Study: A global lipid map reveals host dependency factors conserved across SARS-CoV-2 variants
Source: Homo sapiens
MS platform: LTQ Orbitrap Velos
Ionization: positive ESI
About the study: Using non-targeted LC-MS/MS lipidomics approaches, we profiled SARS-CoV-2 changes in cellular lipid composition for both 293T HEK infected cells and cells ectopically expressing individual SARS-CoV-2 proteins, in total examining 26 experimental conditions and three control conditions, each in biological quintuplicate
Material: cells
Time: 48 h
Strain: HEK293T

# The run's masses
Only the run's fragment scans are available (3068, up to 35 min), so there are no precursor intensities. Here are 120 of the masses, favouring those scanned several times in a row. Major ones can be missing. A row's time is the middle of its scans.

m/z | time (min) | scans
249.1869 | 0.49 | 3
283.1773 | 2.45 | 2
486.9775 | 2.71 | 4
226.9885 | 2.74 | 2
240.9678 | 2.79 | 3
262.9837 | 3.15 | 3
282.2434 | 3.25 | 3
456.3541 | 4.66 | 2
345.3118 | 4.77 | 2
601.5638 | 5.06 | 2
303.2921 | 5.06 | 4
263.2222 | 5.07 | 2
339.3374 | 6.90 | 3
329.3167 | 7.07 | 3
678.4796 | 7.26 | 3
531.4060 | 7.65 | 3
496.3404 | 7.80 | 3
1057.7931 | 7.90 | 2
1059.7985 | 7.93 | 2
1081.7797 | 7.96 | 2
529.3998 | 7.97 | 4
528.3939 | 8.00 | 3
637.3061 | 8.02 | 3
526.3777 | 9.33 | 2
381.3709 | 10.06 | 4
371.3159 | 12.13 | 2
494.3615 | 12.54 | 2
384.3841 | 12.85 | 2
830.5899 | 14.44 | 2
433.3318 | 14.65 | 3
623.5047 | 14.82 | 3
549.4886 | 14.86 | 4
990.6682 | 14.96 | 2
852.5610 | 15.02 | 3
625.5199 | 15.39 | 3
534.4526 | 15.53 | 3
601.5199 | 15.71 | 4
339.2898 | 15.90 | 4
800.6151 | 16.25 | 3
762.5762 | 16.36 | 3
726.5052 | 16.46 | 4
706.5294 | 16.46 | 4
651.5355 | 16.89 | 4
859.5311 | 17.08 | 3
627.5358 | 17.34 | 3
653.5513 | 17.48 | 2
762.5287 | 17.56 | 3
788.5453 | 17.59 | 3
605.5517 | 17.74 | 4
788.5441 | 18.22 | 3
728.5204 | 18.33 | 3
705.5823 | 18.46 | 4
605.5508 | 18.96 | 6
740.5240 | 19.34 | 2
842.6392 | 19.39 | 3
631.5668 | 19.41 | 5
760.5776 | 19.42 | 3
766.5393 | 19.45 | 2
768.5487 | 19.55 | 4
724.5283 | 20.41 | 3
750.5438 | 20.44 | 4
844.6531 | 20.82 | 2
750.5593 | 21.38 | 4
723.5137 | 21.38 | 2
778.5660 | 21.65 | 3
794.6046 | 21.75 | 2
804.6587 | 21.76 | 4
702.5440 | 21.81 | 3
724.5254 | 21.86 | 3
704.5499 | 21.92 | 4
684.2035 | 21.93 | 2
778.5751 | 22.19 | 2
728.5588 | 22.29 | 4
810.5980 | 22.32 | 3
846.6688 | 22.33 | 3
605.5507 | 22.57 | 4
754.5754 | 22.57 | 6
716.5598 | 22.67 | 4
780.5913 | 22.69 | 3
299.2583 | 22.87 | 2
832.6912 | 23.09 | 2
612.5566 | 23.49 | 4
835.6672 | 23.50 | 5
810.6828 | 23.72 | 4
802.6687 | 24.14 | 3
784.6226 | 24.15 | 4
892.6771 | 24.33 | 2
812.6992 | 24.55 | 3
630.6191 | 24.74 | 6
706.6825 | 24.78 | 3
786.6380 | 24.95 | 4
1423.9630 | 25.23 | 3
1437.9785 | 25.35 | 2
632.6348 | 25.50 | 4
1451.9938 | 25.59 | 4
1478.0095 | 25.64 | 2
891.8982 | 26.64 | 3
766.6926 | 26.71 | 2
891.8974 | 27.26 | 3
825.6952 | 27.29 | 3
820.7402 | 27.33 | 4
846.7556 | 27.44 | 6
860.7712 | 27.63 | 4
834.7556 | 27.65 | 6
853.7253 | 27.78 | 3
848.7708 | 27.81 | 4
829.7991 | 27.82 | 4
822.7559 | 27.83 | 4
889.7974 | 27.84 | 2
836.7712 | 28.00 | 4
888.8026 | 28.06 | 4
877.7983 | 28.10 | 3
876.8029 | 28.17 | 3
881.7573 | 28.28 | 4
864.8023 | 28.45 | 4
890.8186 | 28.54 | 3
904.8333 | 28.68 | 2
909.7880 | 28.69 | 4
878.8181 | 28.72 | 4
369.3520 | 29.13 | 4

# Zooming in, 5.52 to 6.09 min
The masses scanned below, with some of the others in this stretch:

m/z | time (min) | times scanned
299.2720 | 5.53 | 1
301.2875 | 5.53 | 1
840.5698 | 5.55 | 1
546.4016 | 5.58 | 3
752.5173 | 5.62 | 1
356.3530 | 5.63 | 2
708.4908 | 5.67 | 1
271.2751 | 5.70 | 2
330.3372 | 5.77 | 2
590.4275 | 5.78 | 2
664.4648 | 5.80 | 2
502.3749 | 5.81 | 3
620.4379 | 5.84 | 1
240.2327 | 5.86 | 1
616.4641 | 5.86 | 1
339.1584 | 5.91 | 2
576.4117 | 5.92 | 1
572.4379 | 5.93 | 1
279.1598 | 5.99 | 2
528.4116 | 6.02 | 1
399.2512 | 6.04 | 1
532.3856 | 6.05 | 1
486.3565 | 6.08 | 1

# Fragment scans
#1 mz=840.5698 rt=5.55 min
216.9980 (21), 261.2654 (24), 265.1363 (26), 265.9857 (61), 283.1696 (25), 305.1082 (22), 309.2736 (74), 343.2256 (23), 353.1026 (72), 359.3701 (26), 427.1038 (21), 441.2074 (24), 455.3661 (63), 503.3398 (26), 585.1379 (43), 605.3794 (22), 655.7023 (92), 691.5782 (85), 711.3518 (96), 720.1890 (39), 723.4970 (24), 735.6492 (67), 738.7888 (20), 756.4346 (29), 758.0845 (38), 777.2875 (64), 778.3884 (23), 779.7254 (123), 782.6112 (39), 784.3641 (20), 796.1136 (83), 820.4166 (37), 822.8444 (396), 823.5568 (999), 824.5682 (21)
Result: Tentative composition C42H82NO15+. A better scan would help confirm this. Some main peaks are unassigned, so the spectrum may be mixed.

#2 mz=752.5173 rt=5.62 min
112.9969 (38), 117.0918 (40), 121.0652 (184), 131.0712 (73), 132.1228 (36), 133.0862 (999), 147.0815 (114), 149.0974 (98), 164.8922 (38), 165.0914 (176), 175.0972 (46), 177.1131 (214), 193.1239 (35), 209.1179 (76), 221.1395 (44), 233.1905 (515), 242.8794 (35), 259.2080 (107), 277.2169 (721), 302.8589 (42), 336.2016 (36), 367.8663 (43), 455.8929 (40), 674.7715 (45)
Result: [M+NH4]+ of C38H70O13; a weak lead is CC(C)(C)CC(C)(C)c1ccc(OCCOCCOCCOCCOCCOCCOCCOCCOCCOCCOCCOCCO)cc1 or something close to it. Confidence 0.51.
Structure candidates for C38H70O13 [M+NH4]+, most likely first:
- CC(C)(C)CC(C)(C)c1ccc(OCCOCCOCCOCCOCCOCCOCCOCCOCCOCCOCCOCCO)cc1: 0.42
- CCCCCCCCc1ccc(OCCOCCOCCOCCOCCOCCOCCOCCOCCOCCOCCOCCO)cc1: 0.17
- other: 0.41
Peaks:
- 121.0652 = C8H9O+
- 131.0712 = C6H11O3+
- 133.0862 = C6H13O3+
- 147.0815 = C10H11O+
- 165.0914 = C10H13O2+
- 175.0972 = C8H15O4+
- 177.1131 = C8H17O4+
- 209.1179 = C12H17O3+
- 221.1395 = C10H21O5+
- 233.1905 = C16H25O+
- 277.2169 = C18H29O2+

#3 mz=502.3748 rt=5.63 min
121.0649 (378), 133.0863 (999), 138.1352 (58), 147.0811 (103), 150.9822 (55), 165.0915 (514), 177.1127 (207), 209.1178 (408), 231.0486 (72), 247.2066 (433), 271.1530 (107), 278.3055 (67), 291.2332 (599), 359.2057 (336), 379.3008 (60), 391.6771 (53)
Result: [M+NH4]+ of C27H48O7; a weak lead is CCCCCCCCCc1ccc(OCCOCCOCCOCCOCCOCCO)cc1 or something close to it. Confidence 0.51.
Structure candidates for C27H48O7 [M+NH4]+, most likely first:
- CCCCCCCCCc1ccc(OCCOCCOCCOCCOCCOCCO)cc1: 0.37
- CCCCCCC(C)(C)c1ccc(OCCOCCOCCOCCOCCOCCO)cc1: 0.29
- CCC(C)CCC(CC)c1ccc(OCCOCCOCCOCCOCCOCCO)cc1: 0.04
- other: 0.30
Peaks:
- 121.0649 = C8H9O+
- 147.0811 = C10H11O+
- 165.0915 = C10H13O2+
- 209.1178 = C12H17O3+
- 247.2066 = C17H27O+
- 359.2057 = C18H31O7+

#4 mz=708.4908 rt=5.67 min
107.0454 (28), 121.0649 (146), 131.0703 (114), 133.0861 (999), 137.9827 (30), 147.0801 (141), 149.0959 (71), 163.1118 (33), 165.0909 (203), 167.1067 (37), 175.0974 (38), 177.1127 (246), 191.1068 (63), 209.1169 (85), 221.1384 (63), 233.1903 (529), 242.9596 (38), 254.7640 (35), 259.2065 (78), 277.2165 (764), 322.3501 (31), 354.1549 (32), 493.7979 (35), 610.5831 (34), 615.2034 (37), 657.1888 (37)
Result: Ion C36H70NO12+, likely [M+NH4]+ of C36H66O12; structure open. Confidence 0.89.
Structure candidates for C36H66O12 [M+NH4]+, most likely first:
- Octoxynol-11, CC(C)(C)CC(C)(C)c1ccc(OCCOCCOCCOCCOCCOCCOCCOCCOCCOCCOCCO)cc1: 0.44
- CCCCCCCCc1ccc(OCCOCCOCCOCCOCCOCCOCCOCCOCCOCCOCCO)cc1: 0.20
- other: 0.36
Peaks:
- 121.0649 = C8H9O+
- 131.0703 = C6H11O3+
- 133.0861 = C6H13O3+
- 147.0801 = C10H11O+
- 149.0959 = C10H13O+
- 165.0909 = C10H13O2+
- 177.1127 = C8H17O4+
- 191.1068 = C12H15O2+
- 209.1169 = C12H17O3+
- 221.1384 = C10H21O5+
- 233.1903 = C16H25O+
- 259.2065 = C18H27O+
- 277.2165 = C18H29O2+

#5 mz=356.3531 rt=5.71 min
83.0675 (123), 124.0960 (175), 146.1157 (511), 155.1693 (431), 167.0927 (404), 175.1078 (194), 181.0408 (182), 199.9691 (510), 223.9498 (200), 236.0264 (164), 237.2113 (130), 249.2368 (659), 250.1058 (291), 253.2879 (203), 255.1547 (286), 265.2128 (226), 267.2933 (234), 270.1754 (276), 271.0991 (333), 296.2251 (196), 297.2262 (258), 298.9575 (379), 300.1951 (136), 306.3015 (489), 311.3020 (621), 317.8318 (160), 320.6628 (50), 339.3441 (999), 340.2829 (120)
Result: Tentative composition C22H46NO2+. Some main peaks are unassigned, so the spectrum may be mixed.

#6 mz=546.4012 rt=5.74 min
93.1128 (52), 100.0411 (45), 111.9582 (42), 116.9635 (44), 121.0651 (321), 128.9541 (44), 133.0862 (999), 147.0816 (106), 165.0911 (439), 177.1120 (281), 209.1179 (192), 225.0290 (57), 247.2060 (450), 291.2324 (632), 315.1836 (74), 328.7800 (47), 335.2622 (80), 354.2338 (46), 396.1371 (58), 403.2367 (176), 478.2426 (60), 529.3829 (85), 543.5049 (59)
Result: [M+NH4]+ of C29H52O8; a weak lead is CCCCCCCCCc1ccc(OCCOCCOCCOCCOCCOCCOCCO)cc1 or something close to it. Confidence 0.51.
Structure candidates for C29H52O8 [M+NH4]+, most likely first:
- CCCCCCCCCc1ccc(OCCOCCOCCOCCOCCOCCOCCO)cc1: 0.21
- CCCCCCC(C)(C)c1ccc(OCCOCCOCCOCCOCCOCCOCCO)cc1: 0.17
- other: 0.62
Peaks:
- 121.0651 = C8H9O+
- 147.0816 = C10H11O+
- 165.0911 = C10H13O2+
- 209.1179 = C12H17O3+
- 247.2060 = C17H27O+
- 291.2324 = C19H31O2+

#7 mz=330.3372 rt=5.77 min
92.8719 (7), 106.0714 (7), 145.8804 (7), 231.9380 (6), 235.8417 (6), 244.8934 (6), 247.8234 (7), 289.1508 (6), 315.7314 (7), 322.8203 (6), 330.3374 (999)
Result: Tentative composition C20H44NO2+.

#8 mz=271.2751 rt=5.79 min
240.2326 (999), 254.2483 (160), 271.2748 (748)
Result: [M+H]+ of C16H34N2O; a weak lead is N-[3-(methylamino)propyl]dodecanamide, CCCCCCCCCCCC(=O)NCCCNC or something close to it. Confidence 0.67.
Peaks:
- 240.2326 = C15H30NO+ (CH5N lost)
- 254.2483 = C16H32NO+ (NH3 lost)
- 271.2748 = C16H35N2O+ (precursor)

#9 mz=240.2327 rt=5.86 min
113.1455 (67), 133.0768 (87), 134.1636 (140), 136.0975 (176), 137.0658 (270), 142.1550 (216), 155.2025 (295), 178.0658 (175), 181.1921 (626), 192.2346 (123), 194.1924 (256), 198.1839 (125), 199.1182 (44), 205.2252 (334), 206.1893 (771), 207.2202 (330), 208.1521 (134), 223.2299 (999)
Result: Tentative composition C15H30NO+. A better scan would help confirm this. Some main peaks are unassigned, so the spectrum may be mixed.

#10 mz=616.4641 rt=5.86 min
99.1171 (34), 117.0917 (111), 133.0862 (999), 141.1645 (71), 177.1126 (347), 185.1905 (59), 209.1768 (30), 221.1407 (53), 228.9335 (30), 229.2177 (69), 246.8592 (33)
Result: [M+NH4]+ of C30H62O11; a weak lead is CCCCCCCCCCOCCOCCOCCOCCOCCOCCOCCOCCOCCOCCO or something close to it. Confidence 0.59. Class: Organooxygen compounds.
Peaks:
- 117.0917 = C6H13O2+
- 133.0862 = C6H13O3+
- 141.1645 = C10H21+
- 177.1126 = C8H17O4+
- 185.1905 = C12H25O+

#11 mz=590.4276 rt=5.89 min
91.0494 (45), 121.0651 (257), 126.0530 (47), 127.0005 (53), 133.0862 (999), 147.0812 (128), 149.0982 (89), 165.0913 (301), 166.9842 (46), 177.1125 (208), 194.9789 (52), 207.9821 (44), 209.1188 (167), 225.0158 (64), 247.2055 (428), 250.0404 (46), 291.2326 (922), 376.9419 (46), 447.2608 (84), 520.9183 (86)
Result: [M+NH4]+ of C31H56O9; a weak lead is CCCCCCCCCc1ccc(OCCOCCOCCOCCOCCOCCOCCOCCO)cc1 or something close to it. Confidence 0.52.
Structure candidates for C31H56O9 [M+NH4]+, most likely first:
- CCCCCCCCCc1ccc(OCCOCCOCCOCCOCCOCCOCCOCCO)cc1: 0.29
- CCC(C)CCC(CC)c1ccc(OCCOCCOCCOCCOCCOCCOCCOCCO)cc1: 0.04
- CCCCCCC(C)(C)c1ccc(OCCOCCOCCOCCOCCOCCOCCOCCO)cc1: 0.04
- CCCCC(CCCC)c1ccc(OCCOCCOCCOCCOCCOCCOCCOCCO)cc1: 0.03
- other: 0.60
Peaks:
- 121.0651 = C8H9O+
- 147.0812 = C10H11O+
- 165.0913 = C10H13O2+
- 247.2055 = C17H27O+
- 291.2326 = C19H31O2+
- 447.2608 = C22H39O9+

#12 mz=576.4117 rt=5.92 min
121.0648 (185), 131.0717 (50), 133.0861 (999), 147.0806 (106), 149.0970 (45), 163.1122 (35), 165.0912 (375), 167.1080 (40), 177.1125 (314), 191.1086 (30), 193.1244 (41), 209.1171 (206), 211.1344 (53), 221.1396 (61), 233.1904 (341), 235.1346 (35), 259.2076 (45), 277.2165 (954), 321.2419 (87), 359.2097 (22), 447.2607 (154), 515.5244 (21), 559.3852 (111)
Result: Tentatively Anapoe-X-114, CC(C)(C)CC(C)(C)c1ccc(OCCOCCOCCOCCOCCOCCOCCOCCO)cc1 (C30H54O9, [M+NH4]+). Confidence 0.61.
Structure candidates for C30H54O9 [M+NH4]+, most likely first:
- Anapoe-X-114, CC(C)(C)CC(C)(C)c1ccc(OCCOCCOCCOCCOCCOCCOCCOCCO)cc1: 0.61
- other: 0.39
Peaks:
- 121.0648 = C8H9O+
- 133.0861 = C6H13O3+
- 147.0806 = C10H11O+
- 149.0970 = C10H13O+
- 165.0912 = C10H13O2+
- 177.1125 = C8H17O4+
- 209.1171 = C12H17O3+
- 221.1396 = C10H21O5+
- 233.1904 = C16H25O+
- 277.2165 = C18H29O2+
- 447.2607 = C22H39O9+
- 559.3852 = C30H55O9+ (NH3 lost)

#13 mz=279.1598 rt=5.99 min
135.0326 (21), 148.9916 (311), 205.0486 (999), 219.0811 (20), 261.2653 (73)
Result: Ion formula C16H23O4+; adduct and structure open. A better scan would help confirm this. Some main peaks are unassigned, so the spectrum may be mixed.

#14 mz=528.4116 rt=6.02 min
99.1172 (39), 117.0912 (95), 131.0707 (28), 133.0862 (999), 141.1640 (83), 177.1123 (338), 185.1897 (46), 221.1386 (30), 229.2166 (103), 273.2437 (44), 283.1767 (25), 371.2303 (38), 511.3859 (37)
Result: [M+NH4]+ of C26H54O9; a weak lead is CCCCCCCCCCOCCOCCOCCOCCOCCOCCOCCOCCO or something close to it. Confidence 0.53.
Peaks:
- 117.0912 = C6H13O2+
- 133.0862 = C6H13O3+
- 141.1640 = C10H21+
- 177.1123 = C8H17O4+
- 185.1897 = C12H25O+
- 229.2166 = C14H29O2+
- 273.2437 = C16H33O3+

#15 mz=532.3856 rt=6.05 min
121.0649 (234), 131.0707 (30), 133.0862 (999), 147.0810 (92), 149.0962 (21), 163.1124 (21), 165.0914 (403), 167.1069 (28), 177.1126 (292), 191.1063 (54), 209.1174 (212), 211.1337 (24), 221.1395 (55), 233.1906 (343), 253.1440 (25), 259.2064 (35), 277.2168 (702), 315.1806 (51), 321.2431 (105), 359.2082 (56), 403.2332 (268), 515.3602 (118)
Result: Likely CC(C)(C)CC(C)(C)c1ccc(OCCOCCOCCOCCOCCOCCOCCO)cc1 (C28H50O8, [M+NH4]+). Confidence 0.74.
Structure candidates for C28H50O8 [M+NH4]+, most likely first:
- CC(C)(C)CC(C)(C)c1ccc(OCCOCCOCCOCCOCCOCCOCCO)cc1: 0.74
- other: 0.26
Peaks:
- 121.0649 = C8H9O+
- 147.0810 = C10H11O+
- 165.0914 = C10H13O2+
- 191.1063 = C12H15O2+
- 209.1174 = C12H17O3+
- 233.1906 = C16H25O+
- 277.2168 = C18H29O2+
- 315.1806 = C16H27O6+
- 359.2082 = C18H31O7+
- 403.2332 = C20H35O8+
- 515.3602 = C28H51O8+ (NH3 lost)

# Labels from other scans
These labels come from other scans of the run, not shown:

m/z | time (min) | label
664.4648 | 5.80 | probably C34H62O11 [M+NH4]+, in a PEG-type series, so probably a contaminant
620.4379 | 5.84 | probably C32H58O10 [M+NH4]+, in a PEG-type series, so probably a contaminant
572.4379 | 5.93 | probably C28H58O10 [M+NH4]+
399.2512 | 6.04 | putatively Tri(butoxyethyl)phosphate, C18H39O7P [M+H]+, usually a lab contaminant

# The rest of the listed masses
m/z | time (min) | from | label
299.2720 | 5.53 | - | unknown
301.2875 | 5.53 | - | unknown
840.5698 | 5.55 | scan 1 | tentatively C42H82NO15+ (the spectrum may be mixed)
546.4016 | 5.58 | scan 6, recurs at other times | tentatively CCCCCCCCCc1ccc(OCCOCCOCCOCCOCCOCCOCCO)cc1 or an isomer, C29H52O8 [M+NH4]+, usually a lab contaminant (perhaps background, or a peak's tail)
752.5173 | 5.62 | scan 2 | tentatively CC(C)(C)CC(C)(C)c1ccc(OCCOCCOCCOCCOCCOCCOCCOCCOCCOCCOCCOCCO)cc1 or an isomer, C38H70O13 [M+NH4]+, usually a lab contaminant
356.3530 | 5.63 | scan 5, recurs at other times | tentatively C22H46NO2+ (the spectrum may be mixed) (perhaps background, or a peak's tail)
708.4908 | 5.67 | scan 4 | probably C36H66O12 [M+NH4]+, in a PEG-type series, so probably a contaminant
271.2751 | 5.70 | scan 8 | tentatively N-[3-(methylamino)propyl]dodecanamide or an isomer, C16H34N2O [M+H]+, usually a lab contaminant
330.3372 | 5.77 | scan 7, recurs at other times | tentatively C20H44NO2+ (perhaps background, or a peak's tail)
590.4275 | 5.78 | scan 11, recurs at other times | tentatively CCCCCCCCCc1ccc(OCCOCCOCCOCCOCCOCCOCCOCCO)cc1 or an isomer, C31H56O9 [M+NH4]+, usually a lab contaminant (perhaps background, or a peak's tail)
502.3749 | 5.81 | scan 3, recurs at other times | tentatively CCCCCCCCCc1ccc(OCCOCCOCCOCCOCCOCCO)cc1 or an isomer, C27H48O7 [M+NH4]+, usually a lab contaminant (perhaps background, or a peak's tail)
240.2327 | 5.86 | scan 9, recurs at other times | tentatively C15H30NO+ (the spectrum may be mixed) (perhaps background, or a peak's tail)
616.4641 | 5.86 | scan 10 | tentatively CCCCCCCCCCOCCOCCOCCOCCOCCOCCOCCOCCOCCOCCO or an isomer, C30H62O11 [M+NH4]+, usually a lab contaminant
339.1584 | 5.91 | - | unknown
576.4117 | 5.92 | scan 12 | tentatively Anapoe-X-114, C30H54O9 [M+NH4]+, usually a lab contaminant
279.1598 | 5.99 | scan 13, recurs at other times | probably C16H23O4+ (the spectrum may be mixed) (perhaps background, or a peak's tail)
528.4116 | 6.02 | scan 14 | tentatively CCCCCCCCCCOCCOCCOCCOCCOCCOCCOCCOCCO or an isomer, C26H54O9 [M+NH4]+, usually a lab contaminant
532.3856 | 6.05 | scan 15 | likely CC(C)(C)CC(C)(C)c1ccc(OCCOCCOCCOCCOCCOCCOCCO)cc1, C28H50O8 [M+NH4]+, usually a lab contaminant
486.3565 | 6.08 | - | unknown